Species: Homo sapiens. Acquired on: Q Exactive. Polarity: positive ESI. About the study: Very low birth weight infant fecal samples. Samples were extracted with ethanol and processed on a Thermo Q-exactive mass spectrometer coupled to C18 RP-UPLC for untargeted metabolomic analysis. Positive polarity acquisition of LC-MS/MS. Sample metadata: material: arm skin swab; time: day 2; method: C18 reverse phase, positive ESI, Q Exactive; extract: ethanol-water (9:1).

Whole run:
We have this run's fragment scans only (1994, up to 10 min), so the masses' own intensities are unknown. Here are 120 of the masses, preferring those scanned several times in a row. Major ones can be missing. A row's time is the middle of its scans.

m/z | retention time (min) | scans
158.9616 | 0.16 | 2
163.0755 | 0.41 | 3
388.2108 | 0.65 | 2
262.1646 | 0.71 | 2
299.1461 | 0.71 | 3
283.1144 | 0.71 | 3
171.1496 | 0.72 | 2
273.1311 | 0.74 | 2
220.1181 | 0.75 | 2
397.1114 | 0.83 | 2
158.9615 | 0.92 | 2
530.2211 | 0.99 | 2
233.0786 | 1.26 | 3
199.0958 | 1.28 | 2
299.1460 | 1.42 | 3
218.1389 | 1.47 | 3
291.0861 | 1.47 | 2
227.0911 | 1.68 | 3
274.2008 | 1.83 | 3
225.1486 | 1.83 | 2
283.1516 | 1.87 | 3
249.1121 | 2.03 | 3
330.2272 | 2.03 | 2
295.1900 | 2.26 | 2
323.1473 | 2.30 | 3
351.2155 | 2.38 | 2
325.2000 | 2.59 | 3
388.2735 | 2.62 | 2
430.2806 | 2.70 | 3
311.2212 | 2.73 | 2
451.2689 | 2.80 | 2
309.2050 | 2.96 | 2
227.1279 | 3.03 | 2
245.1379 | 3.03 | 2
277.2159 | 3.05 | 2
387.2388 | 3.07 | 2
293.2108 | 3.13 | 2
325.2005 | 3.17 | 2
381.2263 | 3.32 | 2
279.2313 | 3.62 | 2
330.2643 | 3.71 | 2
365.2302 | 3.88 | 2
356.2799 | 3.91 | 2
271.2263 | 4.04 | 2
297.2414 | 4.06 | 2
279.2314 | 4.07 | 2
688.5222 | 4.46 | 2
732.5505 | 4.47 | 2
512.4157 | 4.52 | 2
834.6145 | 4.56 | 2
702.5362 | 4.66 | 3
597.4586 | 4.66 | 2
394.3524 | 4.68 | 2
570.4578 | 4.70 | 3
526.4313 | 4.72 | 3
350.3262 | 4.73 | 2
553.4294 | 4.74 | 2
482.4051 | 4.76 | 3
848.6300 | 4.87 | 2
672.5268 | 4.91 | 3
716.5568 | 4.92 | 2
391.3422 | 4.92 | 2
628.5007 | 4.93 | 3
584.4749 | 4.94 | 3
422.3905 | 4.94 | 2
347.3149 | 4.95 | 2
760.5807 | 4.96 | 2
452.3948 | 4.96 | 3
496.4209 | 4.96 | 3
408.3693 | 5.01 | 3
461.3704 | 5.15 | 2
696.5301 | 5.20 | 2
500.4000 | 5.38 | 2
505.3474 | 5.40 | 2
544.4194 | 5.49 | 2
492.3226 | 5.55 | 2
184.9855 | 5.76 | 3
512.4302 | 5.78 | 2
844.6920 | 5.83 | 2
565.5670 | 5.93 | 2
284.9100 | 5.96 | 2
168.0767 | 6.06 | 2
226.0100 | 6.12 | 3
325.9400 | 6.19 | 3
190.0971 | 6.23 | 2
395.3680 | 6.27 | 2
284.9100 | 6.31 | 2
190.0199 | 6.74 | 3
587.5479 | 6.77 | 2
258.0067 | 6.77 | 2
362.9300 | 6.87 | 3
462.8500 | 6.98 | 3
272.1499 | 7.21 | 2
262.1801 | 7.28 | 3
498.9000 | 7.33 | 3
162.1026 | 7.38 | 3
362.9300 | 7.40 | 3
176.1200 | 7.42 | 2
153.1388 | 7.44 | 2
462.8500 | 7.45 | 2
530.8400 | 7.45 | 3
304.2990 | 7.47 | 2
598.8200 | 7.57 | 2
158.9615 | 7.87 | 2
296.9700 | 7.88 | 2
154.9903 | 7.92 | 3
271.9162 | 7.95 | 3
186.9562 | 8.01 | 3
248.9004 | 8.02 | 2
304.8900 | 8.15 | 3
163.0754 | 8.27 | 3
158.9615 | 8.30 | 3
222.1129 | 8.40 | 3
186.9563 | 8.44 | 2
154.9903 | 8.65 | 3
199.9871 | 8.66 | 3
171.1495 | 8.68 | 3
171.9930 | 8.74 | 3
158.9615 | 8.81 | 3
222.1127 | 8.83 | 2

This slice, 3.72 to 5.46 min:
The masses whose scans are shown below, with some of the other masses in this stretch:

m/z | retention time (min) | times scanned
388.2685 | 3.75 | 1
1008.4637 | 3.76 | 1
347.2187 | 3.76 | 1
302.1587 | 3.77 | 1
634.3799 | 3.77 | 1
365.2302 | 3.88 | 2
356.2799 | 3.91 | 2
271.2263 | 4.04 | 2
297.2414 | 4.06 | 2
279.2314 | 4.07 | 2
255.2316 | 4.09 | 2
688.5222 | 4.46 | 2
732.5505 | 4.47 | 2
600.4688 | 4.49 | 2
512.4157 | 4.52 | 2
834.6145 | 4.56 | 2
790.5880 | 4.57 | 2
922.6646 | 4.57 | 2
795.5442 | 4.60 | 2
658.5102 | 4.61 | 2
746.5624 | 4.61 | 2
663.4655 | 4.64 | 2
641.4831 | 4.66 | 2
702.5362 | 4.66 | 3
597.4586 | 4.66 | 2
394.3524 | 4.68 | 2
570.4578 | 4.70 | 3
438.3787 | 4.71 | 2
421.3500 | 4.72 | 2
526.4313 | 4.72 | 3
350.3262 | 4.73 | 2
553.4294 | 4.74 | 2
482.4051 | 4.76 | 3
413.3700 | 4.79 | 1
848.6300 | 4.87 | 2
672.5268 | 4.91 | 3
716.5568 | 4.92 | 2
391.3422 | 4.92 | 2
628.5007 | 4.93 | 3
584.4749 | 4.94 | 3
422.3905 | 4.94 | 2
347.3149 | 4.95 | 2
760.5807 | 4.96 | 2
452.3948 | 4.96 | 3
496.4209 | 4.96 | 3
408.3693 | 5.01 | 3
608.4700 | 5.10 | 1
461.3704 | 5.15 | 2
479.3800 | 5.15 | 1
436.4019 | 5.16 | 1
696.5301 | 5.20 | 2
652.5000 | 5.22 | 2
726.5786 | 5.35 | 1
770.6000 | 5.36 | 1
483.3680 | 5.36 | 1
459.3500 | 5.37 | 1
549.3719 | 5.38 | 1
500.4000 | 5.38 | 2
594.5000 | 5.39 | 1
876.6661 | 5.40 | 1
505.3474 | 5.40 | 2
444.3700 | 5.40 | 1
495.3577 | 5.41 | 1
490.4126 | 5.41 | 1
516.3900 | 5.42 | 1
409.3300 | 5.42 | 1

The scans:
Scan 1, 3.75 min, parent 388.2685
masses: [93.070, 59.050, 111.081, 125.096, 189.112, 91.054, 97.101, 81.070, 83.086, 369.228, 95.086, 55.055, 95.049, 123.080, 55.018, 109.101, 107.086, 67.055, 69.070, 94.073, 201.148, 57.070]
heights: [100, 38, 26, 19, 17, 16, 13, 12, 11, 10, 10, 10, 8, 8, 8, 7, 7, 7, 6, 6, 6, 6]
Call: Ion C20H38NO6+, likely [M+NH4]+ of C20H34O6; structure open.
Annotated peaks:
  201.148: C11H21O3+
  189.112: C9H17O4+
  125.096: C8H13O+
  123.080: C8H11O+
  111.081: C7H11O+
  109.101: C8H13+
  107.086: C8H11+
  97.101: C7H13+
  95.086: C7H11+
  95.049: C6H7O+
  93.070: C7H9+
  91.054: C7H7+
  83.086: C6H11+
  81.070: C6H9+
  69.070: C5H9+
  67.055: C5H7+
  59.050: C3H7O+
  57.070: C4H9+
  55.055: C4H7+
  55.018: C3H3O+

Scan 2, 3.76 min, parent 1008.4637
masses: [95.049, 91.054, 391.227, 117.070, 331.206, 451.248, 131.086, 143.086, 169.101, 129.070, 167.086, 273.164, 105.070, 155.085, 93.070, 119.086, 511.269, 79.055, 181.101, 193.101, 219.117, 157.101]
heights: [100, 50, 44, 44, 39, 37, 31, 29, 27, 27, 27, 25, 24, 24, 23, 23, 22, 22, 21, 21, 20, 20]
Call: Fragments with one fitting formula: 169.101 C13H13+, 157.101 C12H13+, 155.085 C12H11+, 143.086 C11H11+, 131.086 C10H11+, 129.070 C10H9+, 119.086 C9H11+, 117.070 C9H9+, 105.070 C8H9+, 93.070 C7H9+, 91.054 C7H7+, 79.055 C6H7+. Often a marker: 91.054 (benzyl or tropylium); isomers are possible.

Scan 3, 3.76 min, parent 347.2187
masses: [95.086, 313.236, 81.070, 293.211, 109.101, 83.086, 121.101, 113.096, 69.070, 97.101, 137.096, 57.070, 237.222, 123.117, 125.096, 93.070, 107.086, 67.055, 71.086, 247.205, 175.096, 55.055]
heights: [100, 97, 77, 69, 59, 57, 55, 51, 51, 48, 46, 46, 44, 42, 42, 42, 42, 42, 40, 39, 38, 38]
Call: Ion C19H32NaO4+, likely [M+Na]+ of C19H32O4; structure open. A better scan would help confirm this.
Annotated peaks:
  247.205: C17H27O+
  237.222: C16H29O+
  175.096: C8H15O4+
  137.096: C9H13O+
  125.096: C8H13O+
  123.117: C9H15+
  121.101: C9H13+
  113.096: C7H13O+
  109.101: C8H13+
  107.086: C8H11+
  97.101: C7H13+
  95.086: C7H11+
  93.070: C7H9+
  83.086: C6H11+
  81.070: C6H9+
  71.086: C5H11+
  69.070: C5H9+
  67.055: C5H7+
  57.070: C4H9+
  55.055: C4H7+

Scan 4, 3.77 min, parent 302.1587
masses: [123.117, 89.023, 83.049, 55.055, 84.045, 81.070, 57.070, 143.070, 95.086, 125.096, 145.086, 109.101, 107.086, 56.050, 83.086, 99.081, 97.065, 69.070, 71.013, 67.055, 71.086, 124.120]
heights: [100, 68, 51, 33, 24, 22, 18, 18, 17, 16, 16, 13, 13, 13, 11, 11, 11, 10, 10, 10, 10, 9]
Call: Best ion formula, uncertain: C14H24NO6+. A better scan would help confirm this.
Annotated peaks:
  145.086: C7H13O3+
  143.070: C7H11O3+
  125.096: C8H13O+
  123.117: C9H15+
  109.101: C8H13+
  107.086: C8H11+
  99.081: C6H11O+
  97.065: C6H9O+
  95.086: C7H11+
  89.023: C3H5O3+
  84.045: C4H6NO+
  83.086: C6H11+
  83.049: C5H7O+
  81.070: C6H9+
  71.086: C5H11+
  71.013: C3H3O2+
  69.070: C5H9+
  67.055: C5H7+
  57.070: C4H9+
  56.050: C3H6N+
  55.055: C4H7+

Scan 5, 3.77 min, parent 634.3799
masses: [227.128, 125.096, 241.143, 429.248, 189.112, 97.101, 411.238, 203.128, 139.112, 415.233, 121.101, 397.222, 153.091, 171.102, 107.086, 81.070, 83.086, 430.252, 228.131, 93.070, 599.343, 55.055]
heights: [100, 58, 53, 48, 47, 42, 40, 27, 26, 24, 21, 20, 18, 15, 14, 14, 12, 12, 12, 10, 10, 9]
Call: Best ion formula, uncertain: C31H56NO12+.
Annotated peaks:
  599.343: C31H51O11+ loss of H2O + NH3
  429.248: C22H37O8+
  415.233: C21H35O8+
  411.238: C22H35O7+
  397.222: C21H33O7+
  241.143: C13H21O4+
  227.128: C12H19O4+
  203.128: C10H19O4+
  189.112: C9H17O4+
  171.102: C9H15O3+
  153.091: C9H13O2+
  139.112: C9H15O+
  125.096: C8H13O+
  121.101: C9H13+
  107.086: C8H11+
  97.101: C7H13+
  93.070: C7H9+
  83.086: C6H11+
  81.070: C6H9+
  55.055: C4H7+

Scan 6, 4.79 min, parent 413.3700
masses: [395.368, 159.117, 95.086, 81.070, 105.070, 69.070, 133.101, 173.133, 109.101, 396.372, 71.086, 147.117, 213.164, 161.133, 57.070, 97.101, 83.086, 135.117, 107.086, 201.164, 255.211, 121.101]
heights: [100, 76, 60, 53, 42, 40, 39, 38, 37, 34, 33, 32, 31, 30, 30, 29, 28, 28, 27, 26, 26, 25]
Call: Fragments with one fitting formula: 173.133 C13H17+, 161.133 C12H17+, 159.117 C12H15+, 147.117 C11H15+, 135.117 C10H15+, 133.101 C10H13+, 121.101 C9H13+, 109.101 C8H13+, 107.086 C8H11+, 105.070 C8H9+, 97.101 C7H13+, 95.086 C7H11+, 83.086 C6H11+, 81.070 C6H9+, 71.086 C5H11+, 69.070 C5H9+, 57.070 C4H9+.

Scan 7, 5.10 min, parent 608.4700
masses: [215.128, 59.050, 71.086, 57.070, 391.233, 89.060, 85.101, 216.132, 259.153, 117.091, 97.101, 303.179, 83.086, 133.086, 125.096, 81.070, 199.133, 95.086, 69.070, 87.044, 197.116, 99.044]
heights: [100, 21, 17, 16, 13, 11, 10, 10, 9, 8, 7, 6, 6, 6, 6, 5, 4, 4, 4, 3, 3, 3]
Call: Fragments with one fitting formula: 97.101 C7H13+, 89.060 C4H9O2+, 85.101 C6H13+, 83.086 C6H11+, 71.086 C5H11+, 59.050 C3H7O+, 57.070 C4H9+.

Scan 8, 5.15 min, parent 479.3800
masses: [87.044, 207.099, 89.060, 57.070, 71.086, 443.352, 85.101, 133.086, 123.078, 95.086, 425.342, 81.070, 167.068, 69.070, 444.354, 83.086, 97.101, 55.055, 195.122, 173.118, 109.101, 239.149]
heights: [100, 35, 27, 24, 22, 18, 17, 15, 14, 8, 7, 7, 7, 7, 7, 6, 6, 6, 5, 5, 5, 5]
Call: Fragments with one fitting formula: 97.101 C7H13+, 95.086 C7H11+, 89.060 C4H9O2+, 87.044 C4H7O2+, 85.101 C6H13+, 83.086 C6H11+, 81.070 C6H9+, 71.086 C5H11+, 69.070 C5H9+, 57.070 C4H9+, 55.055 C4H7+. Often a marker: 89.060 (polyethylene glycol unit); isomers are possible.

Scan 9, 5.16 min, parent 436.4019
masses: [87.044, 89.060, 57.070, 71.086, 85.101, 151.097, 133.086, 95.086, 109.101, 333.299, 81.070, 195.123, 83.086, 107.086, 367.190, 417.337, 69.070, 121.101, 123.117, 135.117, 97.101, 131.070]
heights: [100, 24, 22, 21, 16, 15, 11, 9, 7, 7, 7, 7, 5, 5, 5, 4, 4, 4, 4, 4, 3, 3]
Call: Tentatively 2-[2-[2-(2-hexadecoxyethoxy)ethoxy]ethoxy]ethanol, CCCCCCCCCCCCCCCCOCCOCCOCCOCCO or a related isomer (C24H50O5, [M+NH4]+). Class: Organooxygen compounds.
Ranked candidates for C24H50O5 [M+NH4]+:
  2-[2-[2-(2-hexadecoxyethoxy)ethoxy]ethoxy]ethanol, CCCCCCCCCCCCCCCCOCCOCCOCCOCCO: 0.36
  other: 0.64
Annotated peaks:
  333.299: C19H41O4+
  195.123: C8H19O5+
  151.097: C6H15O4+
  109.101: C8H13+
  107.086: C8H11+
  95.086: C7H11+
  87.044: C4H7O2+
  85.101: C6H13+
  83.086: C6H11+
  81.070: C6H9+
  71.086: C5H11+
  69.070: C5H9+
  57.070: C4H9+

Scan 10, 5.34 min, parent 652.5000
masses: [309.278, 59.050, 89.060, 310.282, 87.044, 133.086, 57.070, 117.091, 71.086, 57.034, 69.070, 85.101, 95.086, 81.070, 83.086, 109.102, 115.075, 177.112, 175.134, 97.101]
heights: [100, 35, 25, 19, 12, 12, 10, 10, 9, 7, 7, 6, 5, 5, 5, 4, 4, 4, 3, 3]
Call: Tentatively CCCCCCCCC=CCCCCCCCC(=O)OCCOCCOCCOCCOCCOCCOCCOCCO or a related isomer (C34H66O10, [M+NH4]+). Class: Fatty Acyls.
Annotated peaks:
  309.278: C20H37O2+
  117.091: C6H13O2+
  115.075: C6H11O2+
  109.102: C8H13+
  95.086: C7H11+
  87.044: C4H7O2+
  85.101: C6H13+
  83.086: C6H11+
  81.070: C6H9+
  71.086: C5H11+
  69.070: C5H9+
  59.050: C3H7O+
  57.070: C4H9+
  57.034: C3H5O+

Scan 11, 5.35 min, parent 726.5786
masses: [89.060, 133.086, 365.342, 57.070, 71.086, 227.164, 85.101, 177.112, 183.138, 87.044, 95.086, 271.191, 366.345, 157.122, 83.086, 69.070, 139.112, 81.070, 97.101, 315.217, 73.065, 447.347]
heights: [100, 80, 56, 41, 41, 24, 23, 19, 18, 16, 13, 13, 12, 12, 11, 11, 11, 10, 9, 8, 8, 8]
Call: Fragments with one fitting formula: 97.101 C7H13+, 95.086 C7H11+, 89.060 C4H9O2+, 87.044 C4H7O2+, 85.101 C6H13+, 83.086 C6H11+, 81.070 C6H9+, 73.065 C4H9O+, 71.086 C5H11+, 69.070 C5H9+, 57.070 C4H9+. Often a marker: 89.060 (polyethylene glycol unit); isomers are possible.

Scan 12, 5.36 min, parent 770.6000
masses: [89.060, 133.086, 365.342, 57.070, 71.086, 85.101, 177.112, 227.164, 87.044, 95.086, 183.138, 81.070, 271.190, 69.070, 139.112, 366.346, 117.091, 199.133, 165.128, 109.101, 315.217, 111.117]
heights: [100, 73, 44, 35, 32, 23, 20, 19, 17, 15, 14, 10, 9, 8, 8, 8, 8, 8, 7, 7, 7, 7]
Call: Ion C40H84NO12+, likely [M+NH4]+ of C40H80O12; structure open. A better scan would help confirm this.
Ranked candidates for C40H80O12 [M+NH4]+:
  CCCCCCCCC=CCCCCCCCCOCCOCCOCCOCCOCCOCCOCCOCCOCCOCCOCCO (in silico): 0.15
  other: 0.85
Annotated peaks:
  365.342: C24H45O2+
  315.217: C17H31O5+
  271.190: C15H27O4+
  227.164: C13H23O3+
  199.133: C11H19O3+
  183.138: C11H19O2+
  177.112: C8H17O4+
  165.128: C11H17O+
  139.112: C9H15O+
  133.086: C6H13O3+
  117.091: C6H13O2+
  111.117: C8H15+
  109.101: C8H13+
  95.086: C7H11+
  89.060: C4H9O2+
  87.044: C4H7O2+
  85.101: C6H13+
  81.070: C6H9+
  71.086: C5H11+
  69.070: C5H9+
  57.070: C4H9+

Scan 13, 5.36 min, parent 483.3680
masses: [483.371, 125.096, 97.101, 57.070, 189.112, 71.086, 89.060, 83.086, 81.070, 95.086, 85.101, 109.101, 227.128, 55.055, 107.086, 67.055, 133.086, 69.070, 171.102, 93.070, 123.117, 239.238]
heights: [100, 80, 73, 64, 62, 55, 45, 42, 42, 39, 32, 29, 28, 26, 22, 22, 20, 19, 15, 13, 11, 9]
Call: Best ion formula, uncertain: C28H51O6+. May be an in-source fragment.
Annotated peaks:
  483.371: C28H51O6+ precursor
  239.238: C16H31O+
  227.128: C12H19O4+
  189.112: C9H17O4+
  171.102: C9H15O3+
  125.096: C8H13O+
  123.117: C9H15+
  109.101: C8H13+
  107.086: C8H11+
  97.101: C7H13+
  95.086: C7H11+
  93.070: C7H9+
  85.101: C6H13+
  83.086: C6H11+
  81.070: C6H9+
  71.086: C5H11+
  69.070: C5H9+
  67.055: C5H7+
  57.070: C4H9+
  55.055: C4H7+

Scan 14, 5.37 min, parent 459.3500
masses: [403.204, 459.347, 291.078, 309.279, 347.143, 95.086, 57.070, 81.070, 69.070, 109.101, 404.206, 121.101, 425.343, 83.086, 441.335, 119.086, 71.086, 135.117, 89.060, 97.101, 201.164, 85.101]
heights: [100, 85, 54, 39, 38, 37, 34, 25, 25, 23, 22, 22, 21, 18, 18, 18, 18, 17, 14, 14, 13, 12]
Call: Fragments with one fitting formula: 135.117 C10H15+, 121.101 C9H13+, 119.086 C9H11+, 109.101 C8H13+, 97.101 C7H13+, 95.086 C7H11+, 89.060 C4H9O2+, 85.101 C6H13+, 83.086 C6H11+, 81.070 C6H9+, 71.086 C5H11+, 69.070 C5H9+, 57.070 C4H9+.

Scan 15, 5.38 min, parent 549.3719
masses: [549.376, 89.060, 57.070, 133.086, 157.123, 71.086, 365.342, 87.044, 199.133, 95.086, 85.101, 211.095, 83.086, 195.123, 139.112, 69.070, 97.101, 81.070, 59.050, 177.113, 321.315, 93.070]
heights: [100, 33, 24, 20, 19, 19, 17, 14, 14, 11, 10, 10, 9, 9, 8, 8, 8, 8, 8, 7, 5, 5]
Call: Best ion formula, uncertain: C30H54NaO7+.
Annotated peaks:
  549.376: C30H54NaO7+ precursor
  365.342: C24H45O2+
  211.095: C9H16NaO4+
  199.133: C11H19O3+
  195.123: C8H19O5+
  157.123: C9H17O2+
  139.112: C9H15O+
  97.101: C7H13+
  95.086: C7H11+
  93.070: C7H9+
  87.044: C4H7O2+
  85.101: C6H13+
  83.086: C6H11+
  81.070: C6H9+
  71.086: C5H11+
  69.070: C5H9+
  59.050: C3H7O+
  57.070: C4H9+

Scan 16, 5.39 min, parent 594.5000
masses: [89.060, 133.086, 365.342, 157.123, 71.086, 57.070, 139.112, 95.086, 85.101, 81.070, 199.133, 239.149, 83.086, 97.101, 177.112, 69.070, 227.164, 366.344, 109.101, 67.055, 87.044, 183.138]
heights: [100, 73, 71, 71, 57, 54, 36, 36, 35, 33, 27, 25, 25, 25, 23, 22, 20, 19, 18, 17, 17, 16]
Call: Fragments with one fitting formula: 109.101 C8H13+, 97.101 C7H13+, 95.086 C7H11+, 89.060 C4H9O2+, 87.044 C4H7O2+, 85.101 C6H13+, 83.086 C6H11+, 81.070 C6H9+, 71.086 C5H11+, 69.070 C5H9+, 67.055 C5H7+, 57.070 C4H9+. Often a marker: 89.060 (polyethylene glycol unit); isomers are possible.

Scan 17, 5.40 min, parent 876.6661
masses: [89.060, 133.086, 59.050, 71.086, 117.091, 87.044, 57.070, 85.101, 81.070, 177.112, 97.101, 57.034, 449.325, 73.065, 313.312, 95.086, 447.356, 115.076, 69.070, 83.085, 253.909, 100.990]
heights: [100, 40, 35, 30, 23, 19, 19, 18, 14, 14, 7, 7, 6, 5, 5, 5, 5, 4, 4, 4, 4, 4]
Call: Tentatively CCCCCCCCCCCCCCCCOCCOCCOCCOCCOCCOCCOCCOCCOCCOCCOCCOCCOCCOCCO or a related isomer (C44H90O15, [M+NH4]+). Class: Organooxygen compounds. A better scan would help confirm this.
Ranked candidates for C44H90O15 [M+NH4]+:
  CCCCCCCCCCCCCCCCOCCOCCOCCOCCOCCOCCOCCOCCOCCOCCOCCOCCOCCOCCO: 0.34
  other: 0.66
Annotated peaks:
  449.325: C27H45O5+
  313.312: C20H41O2+
  177.112: C8H17O4+
  133.086: C6H13O3+
  117.091: C6H13O2+
  115.076: C6H11O2+
  97.101: C7H13+
  95.086: C7H11+
  89.060: C4H9O2+
  87.044: C4H7O2+
  85.101: C6H13+
  81.070: C6H9+
  73.065: C4H9O+
  71.086: C5H11+
  59.050: C3H7O+
  57.070: C4H9+
  57.034: C3H5O+

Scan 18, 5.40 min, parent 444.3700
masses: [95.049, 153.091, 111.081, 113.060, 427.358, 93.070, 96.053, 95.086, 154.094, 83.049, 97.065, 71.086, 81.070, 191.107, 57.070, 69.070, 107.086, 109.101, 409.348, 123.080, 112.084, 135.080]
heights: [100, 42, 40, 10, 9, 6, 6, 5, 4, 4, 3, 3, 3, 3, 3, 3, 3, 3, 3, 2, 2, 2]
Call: Best ion formula, uncertain: C25H50NO5+.
Annotated peaks:
  153.091: C9H13O2+
  113.060: C6H9O2+
  111.081: C7H11O+
  95.086: C7H11+
  95.049: C6H7O+
  93.070: C7H9+

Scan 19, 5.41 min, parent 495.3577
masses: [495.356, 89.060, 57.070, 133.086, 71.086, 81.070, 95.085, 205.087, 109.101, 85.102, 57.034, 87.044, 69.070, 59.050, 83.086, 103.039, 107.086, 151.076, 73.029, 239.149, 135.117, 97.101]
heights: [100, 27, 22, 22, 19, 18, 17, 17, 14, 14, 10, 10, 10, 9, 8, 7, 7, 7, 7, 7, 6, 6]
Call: Fragments with one fitting formula: 135.117 C10H15+, 109.101 C8H13+, 107.086 C8H11+, 103.039 C4H7O3+, 97.101 C7H13+, 95.085 C7H11+, 89.060 C4H9O2+, 87.044 C4H7O2+, 85.102 C6H13+, 83.086 C6H11+, 81.070 C6H9+, 73.029 C3H5O2+, 71.086 C5H11+, 69.070 C5H9+, 59.050 C3H7O+, 57.070 C4H9+, 57.034 C3H5O+. Often a marker: 89.060 (polyethylene glycol unit); isomers are possible.

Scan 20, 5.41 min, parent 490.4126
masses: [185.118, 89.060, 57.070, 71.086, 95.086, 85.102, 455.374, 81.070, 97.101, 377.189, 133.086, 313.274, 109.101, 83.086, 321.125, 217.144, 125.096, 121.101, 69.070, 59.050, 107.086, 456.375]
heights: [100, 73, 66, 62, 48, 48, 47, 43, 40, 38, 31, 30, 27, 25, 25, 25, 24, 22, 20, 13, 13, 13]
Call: Best ion formula, uncertain: C27H56NO6+.
Annotated peaks:
  455.374: C27H51O5+ loss of H2O + NH3
  313.274: C19H37O3+
  217.144: C11H21O4+
  185.118: C10H17O3+
  125.096: C8H13O+
  121.101: C9H13+
  109.101: C8H13+
  107.086: C8H11+
  97.101: C7H13+
  95.086: C7H11+
  85.102: C6H13+
  83.086: C6H11+
  81.070: C6H9+
  71.086: C5H11+
  69.070: C5H9+
  59.050: C3H7O+
  57.070: C4H9+

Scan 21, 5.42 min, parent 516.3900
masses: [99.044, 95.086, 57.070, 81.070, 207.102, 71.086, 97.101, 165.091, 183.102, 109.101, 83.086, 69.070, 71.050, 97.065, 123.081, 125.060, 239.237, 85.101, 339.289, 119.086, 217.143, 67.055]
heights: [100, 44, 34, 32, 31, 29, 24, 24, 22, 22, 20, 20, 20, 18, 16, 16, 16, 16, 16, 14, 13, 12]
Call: Best ion formula, uncertain: C28H54NO7+.
Annotated peaks:
  339.289: C21H39O3+
  239.237: C16H31O+
  217.143: C11H21O4+
  207.102: C12H15O3+
  183.102: C10H15O3+
  165.091: C10H13O2+
  125.060: C7H9O2+
  123.081: C8H11O+
  119.086: C9H11+
  109.101: C8H13+
  99.044: C5H7O2+
  97.101: C7H13+
  97.065: C6H9O+
  95.086: C7H11+
  85.101: C6H13+
  83.086: C6H11+
  81.070: C6H9+
  71.086: C5H11+
  71.050: C4H7O+
  69.070: C5H9+
  67.055: C5H7+
  57.070: C4H9+

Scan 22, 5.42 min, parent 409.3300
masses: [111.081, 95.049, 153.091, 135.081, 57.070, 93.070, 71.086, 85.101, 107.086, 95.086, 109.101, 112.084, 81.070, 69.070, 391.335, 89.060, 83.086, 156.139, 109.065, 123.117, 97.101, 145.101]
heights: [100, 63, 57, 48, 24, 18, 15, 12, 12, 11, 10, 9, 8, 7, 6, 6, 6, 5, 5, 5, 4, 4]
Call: Ion C25H45O4+, likely [M+H]+ of C25H44O4; structure open.
Annotated peaks:
  153.091: C9H13O2+
  145.101: C11H13+
  135.081: C9H11O+
  123.117: C9H15+
  111.081: C7H11O+
  109.101: C8H13+
  109.065: C7H9O+
  107.086: C8H11+
  97.101: C7H13+
  95.086: C7H11+
  95.049: C6H7O+
  93.070: C7H9+
  85.101: C6H13+
  83.086: C6H11+
  81.070: C6H9+
  71.086: C5H11+
  69.070: C5H9+
  57.070: C4H9+

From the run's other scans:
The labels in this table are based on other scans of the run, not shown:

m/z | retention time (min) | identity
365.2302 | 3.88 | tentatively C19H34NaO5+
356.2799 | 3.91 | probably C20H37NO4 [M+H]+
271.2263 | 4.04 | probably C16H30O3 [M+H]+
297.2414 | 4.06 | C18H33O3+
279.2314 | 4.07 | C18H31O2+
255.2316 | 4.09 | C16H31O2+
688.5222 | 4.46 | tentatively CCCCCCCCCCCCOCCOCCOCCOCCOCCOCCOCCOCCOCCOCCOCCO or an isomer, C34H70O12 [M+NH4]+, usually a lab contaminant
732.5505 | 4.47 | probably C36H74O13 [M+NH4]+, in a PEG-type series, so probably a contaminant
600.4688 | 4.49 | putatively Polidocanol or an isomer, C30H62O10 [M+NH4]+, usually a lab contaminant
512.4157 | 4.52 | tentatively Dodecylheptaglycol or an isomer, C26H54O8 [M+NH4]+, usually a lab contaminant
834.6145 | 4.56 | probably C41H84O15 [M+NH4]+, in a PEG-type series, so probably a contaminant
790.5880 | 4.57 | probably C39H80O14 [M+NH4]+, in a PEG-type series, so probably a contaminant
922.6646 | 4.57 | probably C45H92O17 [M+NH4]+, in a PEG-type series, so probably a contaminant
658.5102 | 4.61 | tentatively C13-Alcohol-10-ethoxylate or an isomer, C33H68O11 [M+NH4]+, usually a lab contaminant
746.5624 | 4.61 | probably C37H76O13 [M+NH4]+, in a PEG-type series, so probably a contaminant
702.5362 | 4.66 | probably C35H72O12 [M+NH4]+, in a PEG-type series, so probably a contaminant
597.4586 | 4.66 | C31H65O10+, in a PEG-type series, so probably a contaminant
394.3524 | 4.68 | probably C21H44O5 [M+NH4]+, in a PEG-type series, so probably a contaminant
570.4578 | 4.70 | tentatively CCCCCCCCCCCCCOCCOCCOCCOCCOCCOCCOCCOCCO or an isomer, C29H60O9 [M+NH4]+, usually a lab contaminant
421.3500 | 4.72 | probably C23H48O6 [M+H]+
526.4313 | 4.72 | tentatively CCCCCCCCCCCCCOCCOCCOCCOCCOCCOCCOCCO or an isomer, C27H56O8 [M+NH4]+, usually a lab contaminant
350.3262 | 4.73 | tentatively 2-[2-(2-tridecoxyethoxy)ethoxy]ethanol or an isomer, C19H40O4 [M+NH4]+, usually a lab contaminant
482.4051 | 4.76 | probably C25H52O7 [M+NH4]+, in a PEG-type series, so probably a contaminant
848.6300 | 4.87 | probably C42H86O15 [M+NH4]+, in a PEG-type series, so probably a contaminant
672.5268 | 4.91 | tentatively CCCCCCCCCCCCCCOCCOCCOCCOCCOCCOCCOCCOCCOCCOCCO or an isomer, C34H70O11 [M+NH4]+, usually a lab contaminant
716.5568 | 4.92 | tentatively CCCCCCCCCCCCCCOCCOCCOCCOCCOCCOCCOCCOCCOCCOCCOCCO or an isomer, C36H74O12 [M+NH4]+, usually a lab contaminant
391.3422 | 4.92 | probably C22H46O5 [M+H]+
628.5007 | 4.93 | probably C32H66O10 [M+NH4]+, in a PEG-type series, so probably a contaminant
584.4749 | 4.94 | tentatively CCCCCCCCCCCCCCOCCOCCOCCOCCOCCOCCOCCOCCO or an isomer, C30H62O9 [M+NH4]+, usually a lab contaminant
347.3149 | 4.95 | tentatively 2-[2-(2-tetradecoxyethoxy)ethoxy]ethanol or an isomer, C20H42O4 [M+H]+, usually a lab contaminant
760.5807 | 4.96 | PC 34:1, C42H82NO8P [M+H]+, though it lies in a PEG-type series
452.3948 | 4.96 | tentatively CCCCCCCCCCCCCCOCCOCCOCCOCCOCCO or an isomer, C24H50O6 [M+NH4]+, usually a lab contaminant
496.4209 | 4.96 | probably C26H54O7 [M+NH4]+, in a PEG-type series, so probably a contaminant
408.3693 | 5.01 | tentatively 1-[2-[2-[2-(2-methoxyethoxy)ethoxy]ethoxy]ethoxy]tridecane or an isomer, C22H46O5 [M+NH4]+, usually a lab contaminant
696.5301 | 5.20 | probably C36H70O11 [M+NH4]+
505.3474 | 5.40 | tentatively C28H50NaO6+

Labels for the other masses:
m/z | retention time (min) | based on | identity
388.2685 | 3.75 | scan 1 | probably C20H34O6 [M+NH4]+
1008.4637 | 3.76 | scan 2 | unassigned
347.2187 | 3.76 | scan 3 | probably C19H32O4 [M+Na]+
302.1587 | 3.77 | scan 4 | tentatively C14H24NO6+
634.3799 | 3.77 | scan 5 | tentatively C31H56NO12+
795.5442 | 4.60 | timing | probably [M+Na]+ of the molecule that gives 790.5880 (C39H80O14), in a PEG-type series, so probably a contaminant
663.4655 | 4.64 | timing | probably [M+Na]+ of the molecule that gives 658.5102 (tentatively C13-Alcohol-10-ethoxylate or an isomer), usually a lab contaminant
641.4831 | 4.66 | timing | probably [M+H]+ of the molecule that gives 658.5102 (tentatively C13-Alcohol-10-ethoxylate or an isomer), usually a lab contaminant
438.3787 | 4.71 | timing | probably [M+NH4]+ of the molecule that gives 421.3500 (C23H48O6)
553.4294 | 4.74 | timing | probably [M+H]+ of the molecule that gives 570.4578 (tentatively CCCCCCCCCCCCCOCCOCCOCCOCCOCCOCCOCCOCCO or an isomer), usually a lab contaminant
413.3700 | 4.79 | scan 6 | unassigned
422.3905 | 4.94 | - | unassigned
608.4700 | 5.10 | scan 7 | unassigned
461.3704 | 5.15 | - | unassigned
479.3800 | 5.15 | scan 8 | unassigned
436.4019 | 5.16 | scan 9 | tentatively 2-[2-[2-(2-hexadecoxyethoxy)ethoxy]ethoxy]ethanol or an isomer, C24H50O5 [M+NH4]+, usually a lab contaminant
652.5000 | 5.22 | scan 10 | tentatively CCCCCCCCC=CCCCCCCCC(=O)OCCOCCOCCOCCOCCOCCOCCOCCO or an isomer, C34H66O10 [M+NH4]+, usually a lab contaminant
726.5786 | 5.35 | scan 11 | unassigned
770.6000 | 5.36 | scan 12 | probably C40H80O12 [M+NH4]+
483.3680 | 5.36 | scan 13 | tentatively C28H51O6+
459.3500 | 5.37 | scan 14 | unassigned
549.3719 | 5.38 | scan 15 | tentatively C30H54NaO7+
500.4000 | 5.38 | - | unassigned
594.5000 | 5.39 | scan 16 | unassigned
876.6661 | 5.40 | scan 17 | tentatively CCCCCCCCCCCCCCCCOCCOCCOCCOCCOCCOCCOCCOCCOCCOCCOCCOCCOCCOCCO or an isomer, C44H90O15 [M+NH4]+, usually a lab contaminant
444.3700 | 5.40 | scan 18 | tentatively C25H50NO5+
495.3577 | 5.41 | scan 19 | unassigned
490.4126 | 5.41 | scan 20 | tentatively C27H56NO6+
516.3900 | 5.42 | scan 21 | tentatively C28H54NO7+
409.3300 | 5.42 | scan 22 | probably C25H44O4 [M+H]+

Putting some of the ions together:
- At 4.57 min, 2 masses probably come from one molecule, C39H80O14, in a PEG-type series, so probably a contaminant: 790.5880 [M+NH4]+ and 795.5442 [M+Na]+.
- At 4.61 min, 3 masses probably come from one molecule, tentatively C13-Alcohol-10-ethoxylate or an isomer (C33H68O11), usually a lab contaminant: 658.5102 [M+NH4]+, 641.4831 [M+H]+ and 663.4655 [M+Na]+.
- At 4.70 min, 2 masses probably come from one molecule, tentatively CCCCCCCCCCCCCOCCOCCOCCOCCOCCOCCOCCOCCO or an isomer (C29H60O9), usually a lab contaminant: 570.4578 [M+NH4]+ and 553.4294 [M+H]+.
- At 4.72 min, 2 masses probably come from one molecule, C23H48O6: 421.3500 [M+H]+ and 438.3787 [M+NH4]+.